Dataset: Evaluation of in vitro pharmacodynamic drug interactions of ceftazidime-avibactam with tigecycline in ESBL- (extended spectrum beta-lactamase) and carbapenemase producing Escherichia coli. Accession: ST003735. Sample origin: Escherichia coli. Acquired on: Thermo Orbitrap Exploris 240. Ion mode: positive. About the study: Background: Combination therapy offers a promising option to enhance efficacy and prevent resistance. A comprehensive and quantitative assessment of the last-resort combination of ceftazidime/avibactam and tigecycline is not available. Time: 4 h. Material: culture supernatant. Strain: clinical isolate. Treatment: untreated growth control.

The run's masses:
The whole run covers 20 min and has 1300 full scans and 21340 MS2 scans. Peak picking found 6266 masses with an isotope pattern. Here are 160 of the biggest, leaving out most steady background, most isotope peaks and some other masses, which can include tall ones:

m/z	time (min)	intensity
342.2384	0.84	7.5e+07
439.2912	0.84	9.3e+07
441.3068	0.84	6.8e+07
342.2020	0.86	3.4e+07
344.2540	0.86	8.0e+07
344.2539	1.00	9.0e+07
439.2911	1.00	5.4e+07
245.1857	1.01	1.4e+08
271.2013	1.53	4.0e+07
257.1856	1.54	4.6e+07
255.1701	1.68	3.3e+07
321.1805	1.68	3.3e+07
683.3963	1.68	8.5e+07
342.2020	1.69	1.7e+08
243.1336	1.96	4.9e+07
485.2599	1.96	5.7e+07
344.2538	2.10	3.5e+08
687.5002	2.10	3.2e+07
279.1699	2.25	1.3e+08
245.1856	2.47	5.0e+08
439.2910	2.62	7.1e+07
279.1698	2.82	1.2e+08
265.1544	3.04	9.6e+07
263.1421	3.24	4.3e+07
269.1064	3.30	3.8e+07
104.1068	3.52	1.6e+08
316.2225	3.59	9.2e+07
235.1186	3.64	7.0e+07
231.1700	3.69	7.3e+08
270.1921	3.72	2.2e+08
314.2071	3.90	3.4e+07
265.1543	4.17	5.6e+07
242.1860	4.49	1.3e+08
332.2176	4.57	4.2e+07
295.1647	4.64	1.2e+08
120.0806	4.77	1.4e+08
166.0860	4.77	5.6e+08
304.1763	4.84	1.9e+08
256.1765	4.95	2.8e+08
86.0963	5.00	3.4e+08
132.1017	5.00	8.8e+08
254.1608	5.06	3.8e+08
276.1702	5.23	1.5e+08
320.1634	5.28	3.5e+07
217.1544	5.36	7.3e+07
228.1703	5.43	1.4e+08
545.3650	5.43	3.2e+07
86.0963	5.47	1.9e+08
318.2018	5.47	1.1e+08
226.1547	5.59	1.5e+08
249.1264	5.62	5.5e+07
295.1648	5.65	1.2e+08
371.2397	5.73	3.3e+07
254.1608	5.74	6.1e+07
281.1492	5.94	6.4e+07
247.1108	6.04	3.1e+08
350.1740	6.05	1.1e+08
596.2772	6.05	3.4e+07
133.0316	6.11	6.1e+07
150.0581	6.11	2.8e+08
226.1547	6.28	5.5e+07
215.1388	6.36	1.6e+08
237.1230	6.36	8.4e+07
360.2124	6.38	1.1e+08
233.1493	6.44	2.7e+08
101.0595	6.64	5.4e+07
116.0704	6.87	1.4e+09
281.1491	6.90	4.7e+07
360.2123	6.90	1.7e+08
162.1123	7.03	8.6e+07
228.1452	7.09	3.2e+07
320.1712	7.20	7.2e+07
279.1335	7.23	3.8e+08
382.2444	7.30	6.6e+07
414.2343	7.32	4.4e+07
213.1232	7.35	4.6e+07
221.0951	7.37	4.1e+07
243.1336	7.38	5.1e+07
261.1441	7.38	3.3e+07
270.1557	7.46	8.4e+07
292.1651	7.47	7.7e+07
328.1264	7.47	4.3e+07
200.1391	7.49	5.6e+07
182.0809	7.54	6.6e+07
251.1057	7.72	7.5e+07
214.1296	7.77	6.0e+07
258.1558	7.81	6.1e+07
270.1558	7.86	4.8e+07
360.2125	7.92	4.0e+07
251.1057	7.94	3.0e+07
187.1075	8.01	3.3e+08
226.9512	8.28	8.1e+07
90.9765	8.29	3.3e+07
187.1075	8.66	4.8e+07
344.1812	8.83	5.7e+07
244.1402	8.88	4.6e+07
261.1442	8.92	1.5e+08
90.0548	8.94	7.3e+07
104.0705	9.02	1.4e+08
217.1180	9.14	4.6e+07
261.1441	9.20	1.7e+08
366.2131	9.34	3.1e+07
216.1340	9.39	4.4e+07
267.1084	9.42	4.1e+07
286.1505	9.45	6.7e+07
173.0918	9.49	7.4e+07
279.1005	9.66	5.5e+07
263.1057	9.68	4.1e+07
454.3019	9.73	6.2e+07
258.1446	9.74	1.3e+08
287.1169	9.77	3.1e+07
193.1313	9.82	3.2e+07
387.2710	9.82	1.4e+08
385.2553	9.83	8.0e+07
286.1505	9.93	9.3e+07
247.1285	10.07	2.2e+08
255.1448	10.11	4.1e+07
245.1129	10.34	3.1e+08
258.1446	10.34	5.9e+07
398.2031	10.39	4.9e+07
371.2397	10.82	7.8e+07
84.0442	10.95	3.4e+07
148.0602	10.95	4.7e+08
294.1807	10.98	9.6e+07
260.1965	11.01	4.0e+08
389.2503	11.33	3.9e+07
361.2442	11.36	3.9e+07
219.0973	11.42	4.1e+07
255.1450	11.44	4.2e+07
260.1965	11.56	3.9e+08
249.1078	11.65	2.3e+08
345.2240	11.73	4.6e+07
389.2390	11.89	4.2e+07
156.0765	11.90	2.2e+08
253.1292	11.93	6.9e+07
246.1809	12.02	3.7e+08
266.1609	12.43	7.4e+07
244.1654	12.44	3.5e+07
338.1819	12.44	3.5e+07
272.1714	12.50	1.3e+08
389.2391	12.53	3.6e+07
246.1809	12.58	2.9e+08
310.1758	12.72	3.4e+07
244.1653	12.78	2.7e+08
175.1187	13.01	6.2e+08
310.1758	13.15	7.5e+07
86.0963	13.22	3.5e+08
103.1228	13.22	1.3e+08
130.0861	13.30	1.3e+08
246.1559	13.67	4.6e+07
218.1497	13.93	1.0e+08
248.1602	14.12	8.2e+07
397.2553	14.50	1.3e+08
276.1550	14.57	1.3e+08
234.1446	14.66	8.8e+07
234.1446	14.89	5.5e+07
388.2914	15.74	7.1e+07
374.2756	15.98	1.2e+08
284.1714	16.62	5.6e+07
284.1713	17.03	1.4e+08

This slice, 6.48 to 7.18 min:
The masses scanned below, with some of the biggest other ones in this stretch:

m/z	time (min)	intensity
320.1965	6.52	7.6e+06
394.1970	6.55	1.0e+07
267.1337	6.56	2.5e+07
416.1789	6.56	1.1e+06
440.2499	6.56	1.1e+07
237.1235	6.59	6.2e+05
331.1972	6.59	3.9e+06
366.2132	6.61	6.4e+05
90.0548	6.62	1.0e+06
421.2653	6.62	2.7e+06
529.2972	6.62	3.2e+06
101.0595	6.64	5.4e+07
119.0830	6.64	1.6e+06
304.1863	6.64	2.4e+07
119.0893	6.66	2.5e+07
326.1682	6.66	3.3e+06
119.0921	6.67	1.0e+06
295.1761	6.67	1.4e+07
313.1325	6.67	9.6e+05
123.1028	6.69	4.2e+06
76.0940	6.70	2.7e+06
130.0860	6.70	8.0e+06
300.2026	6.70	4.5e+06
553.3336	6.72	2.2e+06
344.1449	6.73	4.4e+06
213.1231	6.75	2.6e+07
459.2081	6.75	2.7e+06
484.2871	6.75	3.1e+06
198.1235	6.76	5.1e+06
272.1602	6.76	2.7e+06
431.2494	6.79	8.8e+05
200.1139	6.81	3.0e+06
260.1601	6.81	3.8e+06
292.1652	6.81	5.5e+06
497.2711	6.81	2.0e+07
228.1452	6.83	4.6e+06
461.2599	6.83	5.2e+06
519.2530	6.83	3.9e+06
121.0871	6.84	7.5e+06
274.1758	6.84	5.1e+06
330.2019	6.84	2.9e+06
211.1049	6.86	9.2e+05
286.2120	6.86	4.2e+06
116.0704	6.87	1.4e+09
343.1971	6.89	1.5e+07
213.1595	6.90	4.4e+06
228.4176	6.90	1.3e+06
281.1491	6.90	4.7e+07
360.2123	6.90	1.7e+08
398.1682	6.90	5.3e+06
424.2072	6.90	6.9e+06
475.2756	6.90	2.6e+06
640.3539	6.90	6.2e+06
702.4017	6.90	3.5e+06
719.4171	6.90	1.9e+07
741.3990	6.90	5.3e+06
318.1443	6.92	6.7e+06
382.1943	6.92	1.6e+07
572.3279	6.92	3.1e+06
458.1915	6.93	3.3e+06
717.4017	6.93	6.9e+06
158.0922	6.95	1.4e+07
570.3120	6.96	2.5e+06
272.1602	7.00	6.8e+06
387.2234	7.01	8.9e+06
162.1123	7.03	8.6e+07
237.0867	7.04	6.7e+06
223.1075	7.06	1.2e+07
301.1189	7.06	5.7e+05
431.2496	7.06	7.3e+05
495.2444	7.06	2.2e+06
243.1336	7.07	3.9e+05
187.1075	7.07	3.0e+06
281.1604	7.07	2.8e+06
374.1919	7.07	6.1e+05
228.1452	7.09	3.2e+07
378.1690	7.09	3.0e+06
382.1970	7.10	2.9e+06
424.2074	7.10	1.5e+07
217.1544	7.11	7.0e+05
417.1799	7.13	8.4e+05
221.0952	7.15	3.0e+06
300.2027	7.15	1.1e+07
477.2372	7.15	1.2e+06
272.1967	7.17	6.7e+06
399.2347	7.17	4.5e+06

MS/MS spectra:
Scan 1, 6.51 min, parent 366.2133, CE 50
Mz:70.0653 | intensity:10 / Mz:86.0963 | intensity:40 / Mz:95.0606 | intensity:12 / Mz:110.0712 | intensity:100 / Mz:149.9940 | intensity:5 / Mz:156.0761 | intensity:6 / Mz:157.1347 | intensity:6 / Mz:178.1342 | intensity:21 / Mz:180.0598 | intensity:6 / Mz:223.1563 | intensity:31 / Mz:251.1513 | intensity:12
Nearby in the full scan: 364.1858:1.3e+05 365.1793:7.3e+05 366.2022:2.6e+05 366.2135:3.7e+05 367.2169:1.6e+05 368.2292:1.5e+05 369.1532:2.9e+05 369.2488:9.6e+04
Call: Tentatively CCC(C)C(N)C(=O)NC(Cc1cnc[nH]1)C(=O)N1CCCC1C(=O)O or a related isomer (C17H27N5O4, [M+H]+). (p = 0.52).
Candidates for C17H27N5O4 [M+H]+, with the chance of each:
- CCC(C)C(N)C(=O)NC(Cc1cnc[nH]1)C(=O)N1CCCC1C(=O)O, p=9%
- CCC(C)C(NC(=O)C(N)Cc1cnc[nH]1)C(=O)N1CCCC1C(=O)O, p=7%
- something else, p=84%
Annotated peaks:
- 70.0653 C4H8N+
- 86.0963 C5H12N+
- 95.0606 C5H7N2+
- 110.0712 C5H8N3+
- 156.0761 C6H10N3O2+
- 178.1342 C10H16N3+
- 223.1563 C13H21NO2+•
- 251.1513 C14H21NO3+•

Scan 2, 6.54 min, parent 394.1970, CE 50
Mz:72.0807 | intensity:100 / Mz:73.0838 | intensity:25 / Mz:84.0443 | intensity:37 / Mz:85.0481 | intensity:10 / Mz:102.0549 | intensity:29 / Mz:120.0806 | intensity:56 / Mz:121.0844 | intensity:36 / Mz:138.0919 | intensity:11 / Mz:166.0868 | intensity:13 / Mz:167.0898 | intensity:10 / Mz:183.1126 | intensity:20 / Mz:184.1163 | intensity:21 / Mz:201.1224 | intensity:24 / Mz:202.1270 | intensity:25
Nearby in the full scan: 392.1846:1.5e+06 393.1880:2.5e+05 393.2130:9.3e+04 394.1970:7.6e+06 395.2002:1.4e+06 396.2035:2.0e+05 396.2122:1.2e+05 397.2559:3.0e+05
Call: Tentatively Glu-Val-Phe, CC(C)C(NC(=O)C(N)CCC(=O)O)C(=O)NC(Cc1ccccc1)C(=O)O or a related isomer (C19H27N3O6, [M+H]+). (p = 0.65). Class: Polypeptides.
Annotated peaks:
- 72.0807 C4H10N+
- 84.0443 C4H6NO+
- 102.0549 C4H8NO2+
- 120.0806 C8H10N+
- 138.0919 C8H12NO+
- 166.0868 C9H12NO2+
- 183.1126 C9H15N2O2+
- 201.1224 C9H17N2O3+

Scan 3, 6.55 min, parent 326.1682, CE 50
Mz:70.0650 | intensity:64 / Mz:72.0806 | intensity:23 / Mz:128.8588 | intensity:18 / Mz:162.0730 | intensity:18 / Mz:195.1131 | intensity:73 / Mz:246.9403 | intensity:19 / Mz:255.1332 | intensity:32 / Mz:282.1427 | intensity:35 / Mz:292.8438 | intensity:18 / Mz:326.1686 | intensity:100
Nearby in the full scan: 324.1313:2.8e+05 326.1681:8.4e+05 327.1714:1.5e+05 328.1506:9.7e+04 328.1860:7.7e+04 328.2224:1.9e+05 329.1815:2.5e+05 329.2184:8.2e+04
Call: Ion C13H25N3NaO5+, likely [M+Na]+ of C13H25N3O5; structure open. This scan alone may not settle the call. (p = 0.78).
Annotated peaks:
- 70.0650 C4H8N+
- 72.0806 C4H10N+
- 195.1131 C10H15N2O2+
- 255.1332 C12H19N2O4+
- 282.1427 C11H21N3NaO4+ (loss of C2H4O)
- 326.1686 C13H25N3NaO5+ precursor

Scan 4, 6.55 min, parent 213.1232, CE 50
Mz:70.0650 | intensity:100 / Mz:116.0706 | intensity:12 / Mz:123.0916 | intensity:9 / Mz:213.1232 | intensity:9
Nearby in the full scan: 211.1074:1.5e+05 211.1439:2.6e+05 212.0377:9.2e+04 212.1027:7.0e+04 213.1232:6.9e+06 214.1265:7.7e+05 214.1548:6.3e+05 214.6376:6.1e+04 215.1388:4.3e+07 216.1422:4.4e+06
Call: Tentatively Pro-Pro, O=C(O)C1CCCN1C(=O)C1CCCN1 or a related isomer (C10H16N2O3, [M+H]+). (p = 0.58). Class: Carboxylic acids and derivatives.
Annotated peaks:
- 70.0650 C4H8N+
- 116.0706 C5H10NO2+ (loss of C5H7NO)
- 123.0916 C7H11N2+ (loss of C3H6O3)
- 213.1232 C10H17N2O3+ precursor

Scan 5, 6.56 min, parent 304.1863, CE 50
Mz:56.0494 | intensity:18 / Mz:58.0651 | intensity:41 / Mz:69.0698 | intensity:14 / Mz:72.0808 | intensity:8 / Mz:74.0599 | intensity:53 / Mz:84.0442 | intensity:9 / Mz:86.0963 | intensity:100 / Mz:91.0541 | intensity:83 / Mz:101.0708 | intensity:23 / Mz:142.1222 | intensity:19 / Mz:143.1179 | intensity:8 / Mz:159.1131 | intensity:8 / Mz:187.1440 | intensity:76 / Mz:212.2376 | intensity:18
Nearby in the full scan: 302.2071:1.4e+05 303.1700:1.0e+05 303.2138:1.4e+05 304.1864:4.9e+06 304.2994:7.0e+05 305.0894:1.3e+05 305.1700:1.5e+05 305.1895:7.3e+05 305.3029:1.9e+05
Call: Appears at about the same time as scan 3, and the two masses fit one molecule, C13H25N3O5, as [M+Na]+ there and [M+H]+ here. Tentatively Thr-Ile-Ala, CCC(C)C(NC(=O)C(N)C(C)O)C(=O)NC(C)C(=O)O or a related isomer (C13H25N3O5, [M+H]+). (p = 0.61).
Annotated peaks:
- 56.0494 C3H6N+
- 58.0651 C3H8N+
- 69.0698 C5H9+
- 72.0808 C4H10N+
- 74.0599 C3H8NO+
- 84.0442 C4H6NO+
- 86.0963 C5H12N+
- 91.0541 C7H7+
- 101.0708 C4H9N2O+
- 142.1222 C8H16NO+
- 143.1179 C7H15N2O+
- 159.1131 C7H15N2O2+
- 187.1440 C9H19N2O2+

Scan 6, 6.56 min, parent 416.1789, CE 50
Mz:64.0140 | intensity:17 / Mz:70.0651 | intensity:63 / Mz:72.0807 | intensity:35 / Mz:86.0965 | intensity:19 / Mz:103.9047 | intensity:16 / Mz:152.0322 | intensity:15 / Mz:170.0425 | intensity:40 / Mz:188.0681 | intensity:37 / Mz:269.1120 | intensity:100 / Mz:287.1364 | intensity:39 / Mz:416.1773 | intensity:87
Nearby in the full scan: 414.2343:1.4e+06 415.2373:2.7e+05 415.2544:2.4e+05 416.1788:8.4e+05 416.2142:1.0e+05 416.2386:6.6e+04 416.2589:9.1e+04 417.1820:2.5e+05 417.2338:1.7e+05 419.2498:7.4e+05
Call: Appears at about the same time as scan 2, and the two masses fit one molecule, C19H27N3O6, as [M+H]+ there and [M+Na]+ here. Likely Glu-Val-Phe, CC(C)C(NC(=O)C(N)CCC(=O)O)C(=O)NC(Cc1ccccc1)C(=O)O or a close isomer (C19H27N3O6, [M+Na]+). (p = 0.79).
Annotated peaks:
- 70.0651 C4H8N+
- 72.0807 C4H10N+
- 86.0965 C5H12N+
- 152.0322 C5H7NNaO3+
- 170.0425 C5H9NNaO4+
- 188.0681 C9H11NNaO2+
- 269.1120 C12H17N2O5+
- 287.1364 C14H20N2NaO3+
- 416.1773 C19H27N3NaO6+ precursor

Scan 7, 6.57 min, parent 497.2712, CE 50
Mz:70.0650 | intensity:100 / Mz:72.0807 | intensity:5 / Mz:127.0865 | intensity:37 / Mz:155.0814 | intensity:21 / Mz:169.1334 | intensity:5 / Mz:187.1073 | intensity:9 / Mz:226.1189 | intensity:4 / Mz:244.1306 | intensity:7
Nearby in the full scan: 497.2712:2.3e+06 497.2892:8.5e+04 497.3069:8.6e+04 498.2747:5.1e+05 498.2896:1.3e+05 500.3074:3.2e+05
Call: Tentatively CC(NC(=O)C1CCCN1C(=O)CNC(=O)C(NC(=O)C1CCCN1C(=O)CN)C(C)C)C(=O)O or a related isomer (C22H36N6O7, [M+H]+). (p = 0.55). Class: Polypeptides.
Annotated peaks:
- 70.0650 C4H8N+
- 72.0807 C4H10N+
- 127.0865 C6H11N2O+
- 155.0814 C7H11N2O2+
- 169.1334 C9H17N2O+
- 187.1073 C8H15N2O3+
- 226.1189 C10H16N3O3+

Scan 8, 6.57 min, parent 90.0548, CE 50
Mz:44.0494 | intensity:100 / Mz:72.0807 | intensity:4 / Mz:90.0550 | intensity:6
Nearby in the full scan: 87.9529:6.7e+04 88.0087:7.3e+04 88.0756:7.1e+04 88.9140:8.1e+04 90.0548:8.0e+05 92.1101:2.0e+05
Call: [M+H]+ of C3H7NO2; best candidate, uncertain: Alanine, CC(N)C(=O)O. (p = 0.51). Class: Carboxylic acids and derivatives.
Candidates for C3H7NO2 [M+H]+, with the chance of each:
- Alanine, CC(N)C(=O)O, p=51%
- Sarcosine, CNCC(=O)O, p=13%
- something else, p=36%
Annotated peaks:
- 44.0494 C2H6N+ (loss of CH2O2)
- 90.0550 C3H8NO2+ precursor

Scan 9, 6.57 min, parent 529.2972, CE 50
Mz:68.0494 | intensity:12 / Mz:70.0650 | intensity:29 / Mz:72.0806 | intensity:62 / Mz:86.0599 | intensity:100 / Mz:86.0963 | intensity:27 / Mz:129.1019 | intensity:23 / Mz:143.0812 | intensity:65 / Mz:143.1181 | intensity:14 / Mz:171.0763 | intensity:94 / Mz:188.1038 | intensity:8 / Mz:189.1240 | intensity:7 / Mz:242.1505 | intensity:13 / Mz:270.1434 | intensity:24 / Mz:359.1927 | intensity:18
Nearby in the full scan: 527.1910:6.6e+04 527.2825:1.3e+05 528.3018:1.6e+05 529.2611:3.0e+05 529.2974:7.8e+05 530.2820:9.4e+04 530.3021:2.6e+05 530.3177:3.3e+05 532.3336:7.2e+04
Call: Ion C23H41N6O8+, likely [M+H]+ of C23H40N6O8; structure open. (p = 0.89). Class: Carboxylic acids and derivatives.
Annotated peaks:
- 68.0494 C4H6N+
- 70.0650 C4H8N+
- 72.0806 C4H10N+
- 86.0599 C4H8NO+
- 86.0963 C5H12N+
- 129.1019 C6H13N2O+
- 143.0812 C6H11N2O2+
- 143.1181 C7H15N2O+
- 171.0763 C7H11N2O3+
- 189.1240 C8H17N2O3+
- 242.1505 C11H20N3O3+
- 270.1434 C10H18N6O3+•
- 359.1927 C15H27N4O6+

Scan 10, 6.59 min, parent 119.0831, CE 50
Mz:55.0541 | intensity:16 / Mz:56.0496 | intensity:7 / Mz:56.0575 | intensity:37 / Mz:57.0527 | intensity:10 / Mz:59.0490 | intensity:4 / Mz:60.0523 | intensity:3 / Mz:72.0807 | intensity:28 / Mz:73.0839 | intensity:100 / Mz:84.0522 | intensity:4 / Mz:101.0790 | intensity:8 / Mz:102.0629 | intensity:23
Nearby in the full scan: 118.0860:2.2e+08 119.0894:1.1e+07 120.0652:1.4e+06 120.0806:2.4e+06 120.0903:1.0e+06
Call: Small ions: 72.0807 C4H10N+, 56.0496 C3H6N+, 55.0541 C4H7+. No formula scored well. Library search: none. The spectrum may be mixed.

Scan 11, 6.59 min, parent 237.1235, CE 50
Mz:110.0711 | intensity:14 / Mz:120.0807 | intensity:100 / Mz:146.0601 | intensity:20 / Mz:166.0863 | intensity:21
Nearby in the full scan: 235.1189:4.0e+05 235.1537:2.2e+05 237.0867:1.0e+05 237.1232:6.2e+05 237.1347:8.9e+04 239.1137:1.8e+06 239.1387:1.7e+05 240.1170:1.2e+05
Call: Ion formula probably C12H17N2O3+. (p = 0.52). Class: Carboxylic acids and derivatives.
Annotated peaks:
- 120.0807 C8H10N+
- 146.0601 C9H8NO+ (loss of C3H9NO2)
- 166.0863 C9H12NO2+ (loss of C3H5NO)

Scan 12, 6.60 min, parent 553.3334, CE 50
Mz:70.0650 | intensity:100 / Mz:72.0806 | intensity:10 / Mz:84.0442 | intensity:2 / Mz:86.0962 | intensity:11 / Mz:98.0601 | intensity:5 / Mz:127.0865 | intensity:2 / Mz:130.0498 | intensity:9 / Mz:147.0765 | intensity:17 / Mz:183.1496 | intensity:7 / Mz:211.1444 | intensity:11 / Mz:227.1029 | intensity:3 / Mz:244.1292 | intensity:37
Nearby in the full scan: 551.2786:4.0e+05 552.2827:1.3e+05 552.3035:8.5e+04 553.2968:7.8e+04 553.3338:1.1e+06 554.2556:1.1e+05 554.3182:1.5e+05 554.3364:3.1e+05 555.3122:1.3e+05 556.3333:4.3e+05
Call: Tentatively CC(C)CC(N)C(=O)N1CCCC1C(=O)NC(C(=O)N1CCCC1C(=O)NC(CCC(N)=O)C(=O)O)C(C)C or a related isomer (C26H44N6O7, [M+H]+). (p = 0.53).
Annotated peaks:
- 70.0650 C4H8N+
- 72.0806 C4H10N+
- 86.0962 C5H12N+
- 98.0601 C5H8NO+
- 130.0498 C5H8NO3+
- 147.0765 C5H11N2O3+
- 183.1496 C10H19N2O+
- 211.1444 C11H19N2O2+
- 244.1292 C10H18N3O4+

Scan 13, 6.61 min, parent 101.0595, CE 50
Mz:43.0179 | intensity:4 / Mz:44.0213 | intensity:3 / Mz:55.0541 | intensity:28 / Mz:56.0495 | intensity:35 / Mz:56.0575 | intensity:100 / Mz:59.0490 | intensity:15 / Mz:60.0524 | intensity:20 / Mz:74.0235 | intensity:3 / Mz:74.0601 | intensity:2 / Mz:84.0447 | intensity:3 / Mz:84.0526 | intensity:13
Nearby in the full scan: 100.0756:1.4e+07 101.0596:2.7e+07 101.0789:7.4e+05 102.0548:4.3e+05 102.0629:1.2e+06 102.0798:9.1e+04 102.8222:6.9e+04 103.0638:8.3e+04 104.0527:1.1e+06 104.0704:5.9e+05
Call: Ion C5H9O2+, likely [M+H]+ of C5H8O2; structure open. Much of the strong signal is not assigned to this ion.

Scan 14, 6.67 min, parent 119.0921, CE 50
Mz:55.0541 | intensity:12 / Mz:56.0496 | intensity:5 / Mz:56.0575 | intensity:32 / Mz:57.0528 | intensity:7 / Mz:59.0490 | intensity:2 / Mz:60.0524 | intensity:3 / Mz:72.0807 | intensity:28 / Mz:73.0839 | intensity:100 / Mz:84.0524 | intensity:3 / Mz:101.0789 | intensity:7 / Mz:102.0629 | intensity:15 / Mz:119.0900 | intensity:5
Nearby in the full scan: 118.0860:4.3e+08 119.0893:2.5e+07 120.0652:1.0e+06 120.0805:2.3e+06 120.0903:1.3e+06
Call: Small ions: 72.0807 C4H10N+. No formula scored well. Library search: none.

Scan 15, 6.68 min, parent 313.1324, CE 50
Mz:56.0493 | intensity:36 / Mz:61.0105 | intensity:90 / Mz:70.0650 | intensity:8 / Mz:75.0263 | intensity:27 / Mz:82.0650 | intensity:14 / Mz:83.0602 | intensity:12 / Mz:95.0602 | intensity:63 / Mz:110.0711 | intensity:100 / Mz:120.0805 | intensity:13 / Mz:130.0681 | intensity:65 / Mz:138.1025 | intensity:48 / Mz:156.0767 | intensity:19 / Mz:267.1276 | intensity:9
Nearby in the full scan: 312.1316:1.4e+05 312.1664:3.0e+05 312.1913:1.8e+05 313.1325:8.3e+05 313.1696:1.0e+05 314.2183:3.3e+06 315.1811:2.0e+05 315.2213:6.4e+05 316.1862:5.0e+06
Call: Ion formula probably C13H21N4O3S+. (p = 0.53).
Annotated peaks:
- 56.0493 C3H6N+
- 61.0105 C2H5S+
- 70.0650 C4H8N+
- 75.0263 C3H7S+
- 82.0650 C5H8N+
- 83.0602 C4H7N2+
- 95.0602 C5H7N2+
- 110.0711 C5H8N3+
- 120.0805 C8H10N+
- 130.0681 C6H12NS+
- 138.1025 C7H12N3+
- 156.0767 C6H10N3O2+
- 267.1276 C12H19N4OS+ (loss of CH2O2)

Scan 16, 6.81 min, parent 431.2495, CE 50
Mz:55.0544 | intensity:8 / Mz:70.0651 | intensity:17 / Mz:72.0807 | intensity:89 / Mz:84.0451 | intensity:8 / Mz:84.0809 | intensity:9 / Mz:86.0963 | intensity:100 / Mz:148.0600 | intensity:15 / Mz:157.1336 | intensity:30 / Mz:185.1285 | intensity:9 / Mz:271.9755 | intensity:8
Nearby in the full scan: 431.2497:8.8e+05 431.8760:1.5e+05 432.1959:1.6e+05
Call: Ion C19H35N4O7+, likely [M+H]+ of C19H34N4O7; structure open. (p = 0.98). Class: Polypeptides.
Annotated peaks:
- 55.0544 C4H7+
- 70.0651 C4H8N+
- 72.0807 C4H10N+
- 84.0451 C4H6NO+
- 84.0809 C5H10N+
- 86.0963 C5H12N+
- 148.0600 C5H10NO4+
- 157.1336 C8H17N2O+
- 185.1285 C9H17N2O2+

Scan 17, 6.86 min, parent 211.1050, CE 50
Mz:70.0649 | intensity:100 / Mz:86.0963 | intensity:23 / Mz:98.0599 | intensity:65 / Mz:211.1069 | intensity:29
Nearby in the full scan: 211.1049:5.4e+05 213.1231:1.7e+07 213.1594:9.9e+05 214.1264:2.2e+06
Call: Composition C8H16N2NaO3+; not identified further. Another ion of the same compound would help confirm this. (p = 0.97).
Annotated peaks:
- 70.0649 C4H8N+
- 86.0963 C5H12N+
- 98.0599 C5H8NO+
- 211.1069 C8H16N2NaO3+ precursor

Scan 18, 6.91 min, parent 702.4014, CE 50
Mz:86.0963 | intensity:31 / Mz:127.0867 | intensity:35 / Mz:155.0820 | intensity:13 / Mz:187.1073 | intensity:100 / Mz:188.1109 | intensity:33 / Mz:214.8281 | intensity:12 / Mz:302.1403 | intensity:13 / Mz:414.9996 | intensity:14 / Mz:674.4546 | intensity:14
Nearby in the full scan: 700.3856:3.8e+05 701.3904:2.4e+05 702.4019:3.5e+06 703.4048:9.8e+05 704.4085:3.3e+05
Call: Small ions: 127.0867 C6H11N2O+, 86.0963 C5H12N+. Often a marker: 86.0963 (leucine or isoleucine immonium); isomers are possible. No formula scored well. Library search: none.

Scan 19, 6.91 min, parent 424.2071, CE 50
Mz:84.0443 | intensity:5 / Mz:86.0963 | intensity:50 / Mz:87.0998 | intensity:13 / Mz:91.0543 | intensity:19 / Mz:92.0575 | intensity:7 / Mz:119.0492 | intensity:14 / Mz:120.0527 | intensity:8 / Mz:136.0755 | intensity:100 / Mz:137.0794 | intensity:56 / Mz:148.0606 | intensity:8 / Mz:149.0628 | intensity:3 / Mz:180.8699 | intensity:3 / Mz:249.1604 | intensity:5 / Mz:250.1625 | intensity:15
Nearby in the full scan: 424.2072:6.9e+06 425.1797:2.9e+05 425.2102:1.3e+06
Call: Tentatively Tyr-Glu-Leu, CC(C)CC(NC(=O)C(CCC(=O)O)NC(=O)C(N)Cc1ccc(O)cc1)C(=O)O or a related isomer (C20H29N3O7, [M+H]+). (p = 0.52).
Candidates for C20H29N3O7 [M+H]+, with the chance of each:
- Tyr-Glu-Leu, CC(C)CC(NC(=O)C(CCC(=O)O)NC(=O)C(N)Cc1ccc(O)cc1)C(=O)O, p=6%
- Tyr-Glu-Ile, CCC(C)C(NC(=O)C(CCC(=O)O)NC(=O)C(N)Cc1ccc(O)cc1)C(=O)O, p=4%
- something else, p=90%
Annotated peaks:
- 84.0443 C4H6NO+
- 86.0963 C5H12N+
- 91.0543 C7H7+
- 119.0492 C8H7O+
- 136.0755 C8H10NO+
- 148.0606 C5H10NO4+
- 249.1604 C14H21N2O2+

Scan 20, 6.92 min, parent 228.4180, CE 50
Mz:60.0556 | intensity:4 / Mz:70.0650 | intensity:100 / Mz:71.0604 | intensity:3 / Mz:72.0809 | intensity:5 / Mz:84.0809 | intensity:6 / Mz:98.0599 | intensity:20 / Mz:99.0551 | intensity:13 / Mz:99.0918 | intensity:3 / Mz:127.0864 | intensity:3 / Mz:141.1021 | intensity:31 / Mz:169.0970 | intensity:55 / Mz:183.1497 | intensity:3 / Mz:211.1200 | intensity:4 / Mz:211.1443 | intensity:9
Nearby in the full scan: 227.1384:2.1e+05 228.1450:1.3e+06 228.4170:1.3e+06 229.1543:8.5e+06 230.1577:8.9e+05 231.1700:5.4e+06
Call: No formula scored well. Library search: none. The spectrum may be mixed.

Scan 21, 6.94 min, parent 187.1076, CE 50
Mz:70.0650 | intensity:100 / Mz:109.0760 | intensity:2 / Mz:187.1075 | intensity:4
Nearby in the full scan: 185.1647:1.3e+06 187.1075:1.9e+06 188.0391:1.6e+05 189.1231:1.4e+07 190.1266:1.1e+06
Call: Composition C8H15N2O3+; not identified further. May be an in-source fragment. (p = 1.00).
Annotated peaks:
- 70.0650 C4H8N+
- 187.1075 C8H15N2O3+ precursor

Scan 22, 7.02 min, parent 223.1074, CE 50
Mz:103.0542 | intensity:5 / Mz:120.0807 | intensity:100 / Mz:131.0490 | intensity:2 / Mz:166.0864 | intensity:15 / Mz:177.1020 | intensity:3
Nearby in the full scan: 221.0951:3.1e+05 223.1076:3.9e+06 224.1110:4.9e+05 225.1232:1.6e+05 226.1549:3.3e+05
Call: Composition C11H15N2O3+; not identified further. (p = 1.00). Class: Carboxylic acids and derivatives.
Annotated peaks:
- 103.0542 C8H7+
- 120.0807 C8H10N+
- 166.0864 C9H12NO2+ (loss of C2H3NO)

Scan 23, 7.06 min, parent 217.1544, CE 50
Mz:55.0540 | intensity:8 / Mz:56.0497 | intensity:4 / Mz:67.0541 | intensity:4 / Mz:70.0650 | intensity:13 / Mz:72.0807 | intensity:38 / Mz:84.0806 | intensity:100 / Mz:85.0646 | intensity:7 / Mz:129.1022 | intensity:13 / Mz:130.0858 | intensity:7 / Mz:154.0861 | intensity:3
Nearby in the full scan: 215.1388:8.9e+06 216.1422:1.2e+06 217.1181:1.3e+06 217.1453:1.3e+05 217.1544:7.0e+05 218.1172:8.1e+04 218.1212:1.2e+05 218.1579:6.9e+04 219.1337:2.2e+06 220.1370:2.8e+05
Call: Ion C10H21N2O3+, likely [M+H]+ of C10H20N2O3; structure open. (p = 0.82) The spectrum may be mixed.
Candidates for C10H20N2O3 [M+H]+, with the chance of each:
- Valylvaline, CC(C)C(N)C(=O)NC(C(=O)O)C(C)C, p=12%
- something else, p=88%
Annotated peaks:
- 55.0540 C4H7+
- 70.0650 C4H8N+
- 72.0807 C4H10N+
- 84.0806 C5H10N+
- 85.0646 C5H9O+
- 129.1022 C6H13N2O+ (loss of C4H8O2)
- 130.0858 C6H12NO2+ (loss of C4H9NO)

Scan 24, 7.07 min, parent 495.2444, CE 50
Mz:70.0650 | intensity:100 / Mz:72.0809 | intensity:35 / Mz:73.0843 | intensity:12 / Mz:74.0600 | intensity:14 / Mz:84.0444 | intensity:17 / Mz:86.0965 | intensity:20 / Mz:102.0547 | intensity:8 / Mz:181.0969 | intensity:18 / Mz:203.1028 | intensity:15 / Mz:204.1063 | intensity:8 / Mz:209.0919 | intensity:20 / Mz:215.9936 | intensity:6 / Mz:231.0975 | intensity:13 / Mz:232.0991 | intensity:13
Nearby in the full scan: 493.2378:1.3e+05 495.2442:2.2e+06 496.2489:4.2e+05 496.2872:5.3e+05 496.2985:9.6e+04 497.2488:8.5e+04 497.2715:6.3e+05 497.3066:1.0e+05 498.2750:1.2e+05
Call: Ion C23H35N4O8+, likely [M+H]+ of C23H34N4O8; structure open. (p = 0.93). Class: Carboxylic acids and derivatives. This scan alone may not settle the call.
Candidates for C23H34N4O8 [M+H]+, with the chance of each:
- CC(C)C(NC(=O)C(CCC(=O)O)NC(=O)C(N)C(C)O)C(=O)NC(Cc1ccccc1)C(=O)O (in silico), p=19%
- something else, p=81%
Annotated peaks:
- 70.0650 C4H8N+
- 72.0809 C4H10N+
- 74.0600 C3H8NO+
- 84.0444 C4H6NO+
- 86.0965 C5H12N+
- 102.0547 C4H8NO2+
- 181.0969 C9H13N2O2+
- 203.1028 C8H15N2O4+
- 209.0919 C10H13N2O3+
- 231.0975 C9H15N2O5+
- 232.0991 C16H12N2+•

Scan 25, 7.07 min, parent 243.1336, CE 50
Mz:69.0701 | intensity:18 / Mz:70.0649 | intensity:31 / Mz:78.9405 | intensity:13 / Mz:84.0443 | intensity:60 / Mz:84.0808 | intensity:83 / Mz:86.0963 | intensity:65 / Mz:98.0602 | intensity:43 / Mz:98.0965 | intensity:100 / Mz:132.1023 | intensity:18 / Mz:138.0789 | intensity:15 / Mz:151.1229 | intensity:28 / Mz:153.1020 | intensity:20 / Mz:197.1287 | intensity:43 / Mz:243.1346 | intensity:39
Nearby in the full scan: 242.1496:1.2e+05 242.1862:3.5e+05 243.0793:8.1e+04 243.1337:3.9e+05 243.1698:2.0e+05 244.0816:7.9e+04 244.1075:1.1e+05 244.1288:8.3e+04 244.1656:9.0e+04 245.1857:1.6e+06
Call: Composition C11H19N2O4+; not identified further. This scan alone may not settle the call. (p = 0.97).
Annotated peaks:
- 69.0701 C5H9+
- 70.0649 C4H8N+
- 84.0443 C4H6NO+
- 84.0808 C5H10N+
- 86.0963 C5H12N+
- 98.0602 C5H8NO+
- 98.0965 C6H12N+
- 132.1023 C6H14NO2+
- 138.0789 C7H10N2O+•
- 151.1229 C9H15N2+ (loss of C2H4O4)
- 153.1020 C8H13N2O+ (loss of C3H6O3)
- 197.1287 C10H17N2O2+ (loss of CH2O2)
- 243.1346 C11H19N2O4+ precursor

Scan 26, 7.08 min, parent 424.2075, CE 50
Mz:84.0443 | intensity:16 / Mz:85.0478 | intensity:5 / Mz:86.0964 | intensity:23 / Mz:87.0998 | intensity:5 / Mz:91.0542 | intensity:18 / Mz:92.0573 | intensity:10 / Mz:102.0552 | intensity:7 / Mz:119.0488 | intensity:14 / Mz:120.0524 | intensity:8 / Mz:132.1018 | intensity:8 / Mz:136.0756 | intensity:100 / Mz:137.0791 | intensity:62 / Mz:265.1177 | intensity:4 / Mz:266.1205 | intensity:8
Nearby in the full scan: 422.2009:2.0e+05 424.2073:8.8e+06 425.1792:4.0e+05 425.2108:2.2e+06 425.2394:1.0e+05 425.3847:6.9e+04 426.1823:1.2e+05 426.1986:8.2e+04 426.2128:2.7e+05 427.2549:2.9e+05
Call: Tentatively Tyr-Glu-Leu, CC(C)CC(NC(=O)C(CCC(=O)O)NC(=O)C(N)Cc1ccc(O)cc1)C(=O)O or a related isomer (C20H29N3O7, [M+H]+). (p = 0.52).
Candidates for C20H29N3O7 [M+H]+, with the chance of each:
- Tyr-Glu-Leu, CC(C)CC(NC(=O)C(CCC(=O)O)NC(=O)C(N)Cc1ccc(O)cc1)C(=O)O, p=6%
- Tyr-Glu-Ile, CCC(C)C(NC(=O)C(CCC(=O)O)NC(=O)C(N)Cc1ccc(O)cc1)C(=O)O, p=4%
- something else, p=90%
Annotated peaks:
- 84.0443 C4H6NO+
- 86.0964 C5H12N+
- 91.0542 C7H7+
- 102.0552 C4H8NO2+
- 119.0488 C8H7O+
- 132.1018 C6H14NO2+
- 136.0756 C8H10NO+
- 265.1177 C13H17N2O4+

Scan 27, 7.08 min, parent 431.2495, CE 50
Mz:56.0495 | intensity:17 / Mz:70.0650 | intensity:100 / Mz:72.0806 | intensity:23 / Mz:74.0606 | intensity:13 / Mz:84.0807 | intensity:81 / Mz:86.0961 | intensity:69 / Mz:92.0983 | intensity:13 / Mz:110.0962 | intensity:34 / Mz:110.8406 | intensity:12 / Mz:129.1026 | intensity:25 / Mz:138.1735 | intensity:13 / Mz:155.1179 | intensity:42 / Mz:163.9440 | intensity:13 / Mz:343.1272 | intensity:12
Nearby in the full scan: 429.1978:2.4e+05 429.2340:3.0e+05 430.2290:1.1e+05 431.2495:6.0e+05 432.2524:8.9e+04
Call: Ion formula probably C19H35N4O7+. (p = 0.57).
Annotated peaks:
- 56.0495 C3H6N+
- 70.0650 C4H8N+
- 72.0806 C4H10N+
- 74.0606 C3H8NO+
- 84.0807 C5H10N+
- 86.0961 C5H12N+
- 110.0962 C7H12N+
- 129.1026 C6H13N2O+
- 155.1179 C8H15N2O+

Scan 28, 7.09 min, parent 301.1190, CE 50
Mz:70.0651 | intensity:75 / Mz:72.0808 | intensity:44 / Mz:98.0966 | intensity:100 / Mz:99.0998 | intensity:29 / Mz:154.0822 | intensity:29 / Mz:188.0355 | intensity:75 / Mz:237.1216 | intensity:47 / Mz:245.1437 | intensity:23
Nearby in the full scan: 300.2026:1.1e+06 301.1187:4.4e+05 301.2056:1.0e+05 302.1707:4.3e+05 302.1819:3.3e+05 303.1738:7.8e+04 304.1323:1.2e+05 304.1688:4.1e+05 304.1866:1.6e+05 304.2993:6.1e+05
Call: Ion C11H22N2NaO4S+, likely [M+Na]+ of C11H22N2O4S; structure open. (p = 0.92). Class: Carboxylic acids and derivatives. Another ion of the same compound would help confirm this.
Annotated peaks:
- 70.0651 C4H8N+
- 72.0808 C4H10N+
- 98.0966 C6H12N+
- 188.0355 C5H11NNaO3S+
- 237.1216 C10H18N2NaO3+ (loss of CH4OS)

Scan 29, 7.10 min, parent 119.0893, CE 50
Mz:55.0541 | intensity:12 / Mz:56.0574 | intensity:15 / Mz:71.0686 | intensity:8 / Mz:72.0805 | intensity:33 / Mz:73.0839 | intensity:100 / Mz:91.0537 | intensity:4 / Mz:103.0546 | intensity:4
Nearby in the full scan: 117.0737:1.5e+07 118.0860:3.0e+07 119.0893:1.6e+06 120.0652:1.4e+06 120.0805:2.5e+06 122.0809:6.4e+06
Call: Losses from the precursor: CH2O2 to 73.0839. No formula scored well. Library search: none.

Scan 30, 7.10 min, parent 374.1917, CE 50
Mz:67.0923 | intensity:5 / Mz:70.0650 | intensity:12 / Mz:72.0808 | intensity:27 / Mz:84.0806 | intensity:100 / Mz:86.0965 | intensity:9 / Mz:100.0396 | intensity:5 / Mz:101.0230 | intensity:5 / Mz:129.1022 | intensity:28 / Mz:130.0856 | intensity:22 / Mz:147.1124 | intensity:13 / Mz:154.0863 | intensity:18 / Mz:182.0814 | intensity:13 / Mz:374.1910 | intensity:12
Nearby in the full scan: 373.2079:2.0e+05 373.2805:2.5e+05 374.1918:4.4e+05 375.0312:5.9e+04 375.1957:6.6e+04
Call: Ion C16H28N3O7+, likely [M+H]+ of C16H27N3O7; structure open. (p = 0.99).
Candidates for C16H27N3O7 [M+H]+, with the chance of each:
- CC(C)C(NC(=O)C(=O)CCC(=O)O)C(=O)NC(CCCCN)C(=O)O (in silico), p=16%
- something else, p=84%
Annotated peaks:
- 70.0650 C4H8N+
- 72.0808 C4H10N+
- 84.0806 C5H10N+
- 86.0965 C5H12N+
- 100.0396 C4H6NO2+
- 101.0230 C4H5O3+
- 129.1022 C6H13N2O+
- 130.0856 C6H12NO2+
- 147.1124 C6H15N2O2+
- 154.0863 C8H12NO2+
- 182.0814 C9H12NO3+
- 374.1910 C16H28N3O7+ precursor

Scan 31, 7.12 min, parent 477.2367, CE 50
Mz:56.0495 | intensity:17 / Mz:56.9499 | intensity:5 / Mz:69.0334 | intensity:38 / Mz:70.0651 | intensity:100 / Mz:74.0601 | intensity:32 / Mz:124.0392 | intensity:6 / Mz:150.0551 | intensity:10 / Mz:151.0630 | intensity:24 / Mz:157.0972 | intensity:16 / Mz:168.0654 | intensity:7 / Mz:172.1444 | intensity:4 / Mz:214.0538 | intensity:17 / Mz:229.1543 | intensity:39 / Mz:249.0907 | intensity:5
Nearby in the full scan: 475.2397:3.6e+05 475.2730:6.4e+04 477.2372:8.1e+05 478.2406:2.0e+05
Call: Composition C20H37N4O7S+; not identified further. (p = 0.97). Class: Polypeptides.
Annotated peaks:
- 56.0495 C3H6N+
- 69.0334 C4H5O+
- 70.0651 C4H8N+
- 74.0601 C3H8NO+
- 124.0392 C6H6NO2+
- 150.0551 C8H8NO2+
- 151.0630 C8H9NO2+•
- 157.0972 C7H13N2O2+
- 168.0654 C8H10NO3+
- 172.1444 C8H18N3O+
- 214.0538 C9H12NO3S+
- 229.1543 C11H21N2O3+

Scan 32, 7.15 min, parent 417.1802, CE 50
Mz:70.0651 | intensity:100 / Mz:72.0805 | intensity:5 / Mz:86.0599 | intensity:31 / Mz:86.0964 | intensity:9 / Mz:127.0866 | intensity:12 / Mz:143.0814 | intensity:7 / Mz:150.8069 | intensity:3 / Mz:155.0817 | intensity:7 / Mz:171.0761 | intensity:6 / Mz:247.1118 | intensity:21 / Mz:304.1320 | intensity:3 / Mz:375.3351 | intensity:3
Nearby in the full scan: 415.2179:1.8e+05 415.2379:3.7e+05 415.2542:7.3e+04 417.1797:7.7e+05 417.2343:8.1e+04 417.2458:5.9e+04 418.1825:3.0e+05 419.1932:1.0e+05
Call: Ion C17H29N4O6S+, likely [M+H]+ of C17H28N4O6S; structure open. (p = 0.95).
Candidates for C17H28N4O6S [M+H]+, with the chance of each:
- CSCCC(NC(=O)C1CCCN1C(=O)CNC(=O)C1CC(O)CN1)C(=O)O (in silico), p=11%
- CSCCC(NC(=O)C1CCCN1C(=O)C1CC(O)CN1C(=O)CN)C(=O)O (in silico), p=4%
- something else, p=85%
Annotated peaks:
- 70.0651 C4H8N+
- 72.0805 C4H10N+
- 86.0599 C4H8NO+
- 86.0964 C5H12N+
- 127.0866 C6H11N2O+
- 143.0814 C6H11N2O2+
- 155.0817 C7H11N2O2+
- 171.0761 C7H11N2O3+
- 247.1118 C10H19N2O3S+

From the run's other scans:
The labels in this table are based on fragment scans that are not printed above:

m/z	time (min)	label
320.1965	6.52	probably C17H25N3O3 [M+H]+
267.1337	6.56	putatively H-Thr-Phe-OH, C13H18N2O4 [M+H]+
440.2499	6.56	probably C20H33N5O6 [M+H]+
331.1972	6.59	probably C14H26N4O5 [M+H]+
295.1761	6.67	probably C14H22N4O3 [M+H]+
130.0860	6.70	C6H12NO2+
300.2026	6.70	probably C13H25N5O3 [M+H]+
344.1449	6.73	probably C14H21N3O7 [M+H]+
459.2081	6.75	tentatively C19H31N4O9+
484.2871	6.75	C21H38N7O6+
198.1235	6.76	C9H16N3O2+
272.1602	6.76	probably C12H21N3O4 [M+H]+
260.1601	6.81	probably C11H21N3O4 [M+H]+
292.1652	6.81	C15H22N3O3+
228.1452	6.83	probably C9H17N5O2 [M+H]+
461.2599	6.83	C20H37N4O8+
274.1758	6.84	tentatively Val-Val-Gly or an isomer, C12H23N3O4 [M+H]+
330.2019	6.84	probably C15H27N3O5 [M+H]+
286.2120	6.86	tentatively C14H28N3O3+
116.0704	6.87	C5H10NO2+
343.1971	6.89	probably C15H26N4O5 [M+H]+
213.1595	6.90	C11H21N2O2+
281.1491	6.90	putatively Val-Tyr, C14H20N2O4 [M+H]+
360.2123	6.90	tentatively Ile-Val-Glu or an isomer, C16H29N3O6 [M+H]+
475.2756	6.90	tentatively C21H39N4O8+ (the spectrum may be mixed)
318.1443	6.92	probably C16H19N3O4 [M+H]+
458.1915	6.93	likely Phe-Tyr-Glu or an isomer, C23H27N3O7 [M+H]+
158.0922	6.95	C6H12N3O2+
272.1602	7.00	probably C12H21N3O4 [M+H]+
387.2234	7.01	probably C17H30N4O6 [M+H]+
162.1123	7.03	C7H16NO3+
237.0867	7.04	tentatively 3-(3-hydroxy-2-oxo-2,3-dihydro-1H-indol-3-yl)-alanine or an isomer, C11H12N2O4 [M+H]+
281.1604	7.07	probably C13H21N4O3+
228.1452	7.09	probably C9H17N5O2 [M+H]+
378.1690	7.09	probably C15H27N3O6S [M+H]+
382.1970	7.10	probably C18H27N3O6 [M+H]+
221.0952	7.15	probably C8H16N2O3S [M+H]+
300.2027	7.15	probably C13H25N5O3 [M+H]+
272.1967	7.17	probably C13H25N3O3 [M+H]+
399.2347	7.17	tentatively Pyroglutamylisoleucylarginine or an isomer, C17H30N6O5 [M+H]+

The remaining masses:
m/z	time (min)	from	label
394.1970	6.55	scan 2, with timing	probably [M+H]+ of the molecule that gives 416.1789 (likely Glu-Val-Phe or an isomer)
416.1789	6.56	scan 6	likely Glu-Val-Phe or an isomer, C19H27N3O6 [M+Na]+
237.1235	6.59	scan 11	tentatively C12H17N2O3+
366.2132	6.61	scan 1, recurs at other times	tentatively CCC(C)C(N)C(=O)NC(Cc1cnc[nH]1)C(=O)N1CCCC1C(=O)O or an isomer, C17H27N5O4 [M+H]+ (perhaps background, or a peak's tail)
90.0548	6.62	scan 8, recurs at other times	tentatively Alanine, C3H7NO2 [M+H]+ (perhaps background, or a peak's tail)
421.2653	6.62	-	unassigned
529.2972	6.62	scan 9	probably C23H40N6O8 [M+H]+
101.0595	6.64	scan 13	probably C5H8O2 [M+H]+ (the spectrum may be mixed)
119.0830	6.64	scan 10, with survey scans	probably an isotope peak of 118.0860
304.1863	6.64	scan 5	tentatively Thr-Ile-Ala or an isomer, C13H25N3O5 [M+H]+
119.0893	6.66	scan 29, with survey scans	probably an isotope peak of 118.0860
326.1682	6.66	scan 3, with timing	probably [M+Na]+ of the molecule that gives 304.1863 (tentatively Thr-Ile-Ala or an isomer)
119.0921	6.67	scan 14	unassigned
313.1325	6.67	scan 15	tentatively C13H21N4O3S+
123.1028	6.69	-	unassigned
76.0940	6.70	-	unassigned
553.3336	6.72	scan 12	tentatively CC(C)CC(N)C(=O)N1CCCC1C(=O)NC(C(=O)N1CCCC1C(=O)NC(CCC(N)=O)C(=O)O)C(C)C or an isomer, C26H44N6O7 [M+H]+
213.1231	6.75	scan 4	tentatively Pro-Pro or an isomer, C10H16N2O3 [M+H]+
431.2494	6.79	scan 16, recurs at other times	probably C19H34N4O7 [M+H]+ (perhaps background, or a peak's tail)
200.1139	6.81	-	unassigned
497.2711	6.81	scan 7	tentatively CC(NC(=O)C1CCCN1C(=O)CNC(=O)C(NC(=O)C1CCCN1C(=O)CN)C(C)C)C(=O)O or an isomer, C22H36N6O7 [M+H]+
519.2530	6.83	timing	probably [M+Na]+ of the molecule that gives 497.2711 (C22H36N6O7)
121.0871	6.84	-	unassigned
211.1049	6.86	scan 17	probably C8H16N2NaO3+
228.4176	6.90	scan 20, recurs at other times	unassigned (perhaps background, or a peak's tail)
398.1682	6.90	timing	probably [M+K]+ of the molecule that gives 360.2123 (tentatively Ile-Val-Glu or an isomer)
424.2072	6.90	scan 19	tentatively Tyr-Glu-Leu or an isomer, C20H29N3O7 [M+H]+
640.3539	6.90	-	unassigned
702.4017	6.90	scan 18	unassigned
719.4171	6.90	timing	probably [2M+H]+ of the molecule that gives 360.2123 (tentatively Ile-Val-Glu or an isomer)
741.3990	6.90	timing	probably [2M+Na]+ of the molecule that gives 360.2123 (tentatively Ile-Val-Glu or an isomer)
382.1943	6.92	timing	probably [M+Na]+ of the molecule that gives 360.2123 (tentatively Ile-Val-Glu or an isomer)
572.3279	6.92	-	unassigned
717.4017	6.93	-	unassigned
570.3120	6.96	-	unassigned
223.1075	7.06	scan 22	C11H15N2O3+
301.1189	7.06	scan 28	probably C11H22N2O4S [M+Na]+
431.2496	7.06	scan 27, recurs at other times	tentatively C19H35N4O7+ (perhaps background, or a peak's tail)
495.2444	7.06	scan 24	probably C23H34N4O8 [M+H]+
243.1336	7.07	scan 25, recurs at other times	probably C11H19N2O4+ (perhaps background, or a peak's tail)
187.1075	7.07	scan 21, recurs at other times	C8H15N2O3+ (perhaps background, or a peak's tail)
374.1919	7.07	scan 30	probably C16H27N3O7 [M+H]+
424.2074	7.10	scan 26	tentatively Tyr-Glu-Leu or an isomer, C20H29N3O7 [M+H]+
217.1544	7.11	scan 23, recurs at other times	probably C10H20N2O3 [M+H]+ (the spectrum may be mixed) (perhaps background, or a peak's tail)
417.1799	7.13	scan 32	probably C17H28N4O6S [M+H]+
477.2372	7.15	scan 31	C20H37N4O7S+

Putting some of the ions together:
- At 6.56 min, 2 masses probably come from one molecule, likely Glu-Val-Phe or an isomer (C19H27N3O6): 416.1789 [M+Na]+ and 394.1970 [M+H]+.
- At 6.64 min, 2 masses probably come from one molecule, tentatively Thr-Ile-Ala or an isomer (C13H25N3O5): 304.1863 [M+H]+ and 326.1682 [M+Na]+.
- At 6.81 min, 2 masses probably come from one molecule, tentatively CC(NC(=O)C1CCCN1C(=O)CNC(=O)C(NC(=O)C1CCCN1C(=O)CN)C(C)C)C(=O)O or an isomer (C22H36N6O7): 497.2711 [M+H]+ and 519.2530 [M+Na]+.
- At 6.90 min, 5 masses probably come from one molecule, tentatively Ile-Val-Glu or an isomer (C16H29N3O6): 360.2123 [M+H]+, 382.1943 [M+Na]+, 398.1682 [M+K]+, 719.4171 [2M+H]+ and 741.3990 [2M+Na]+.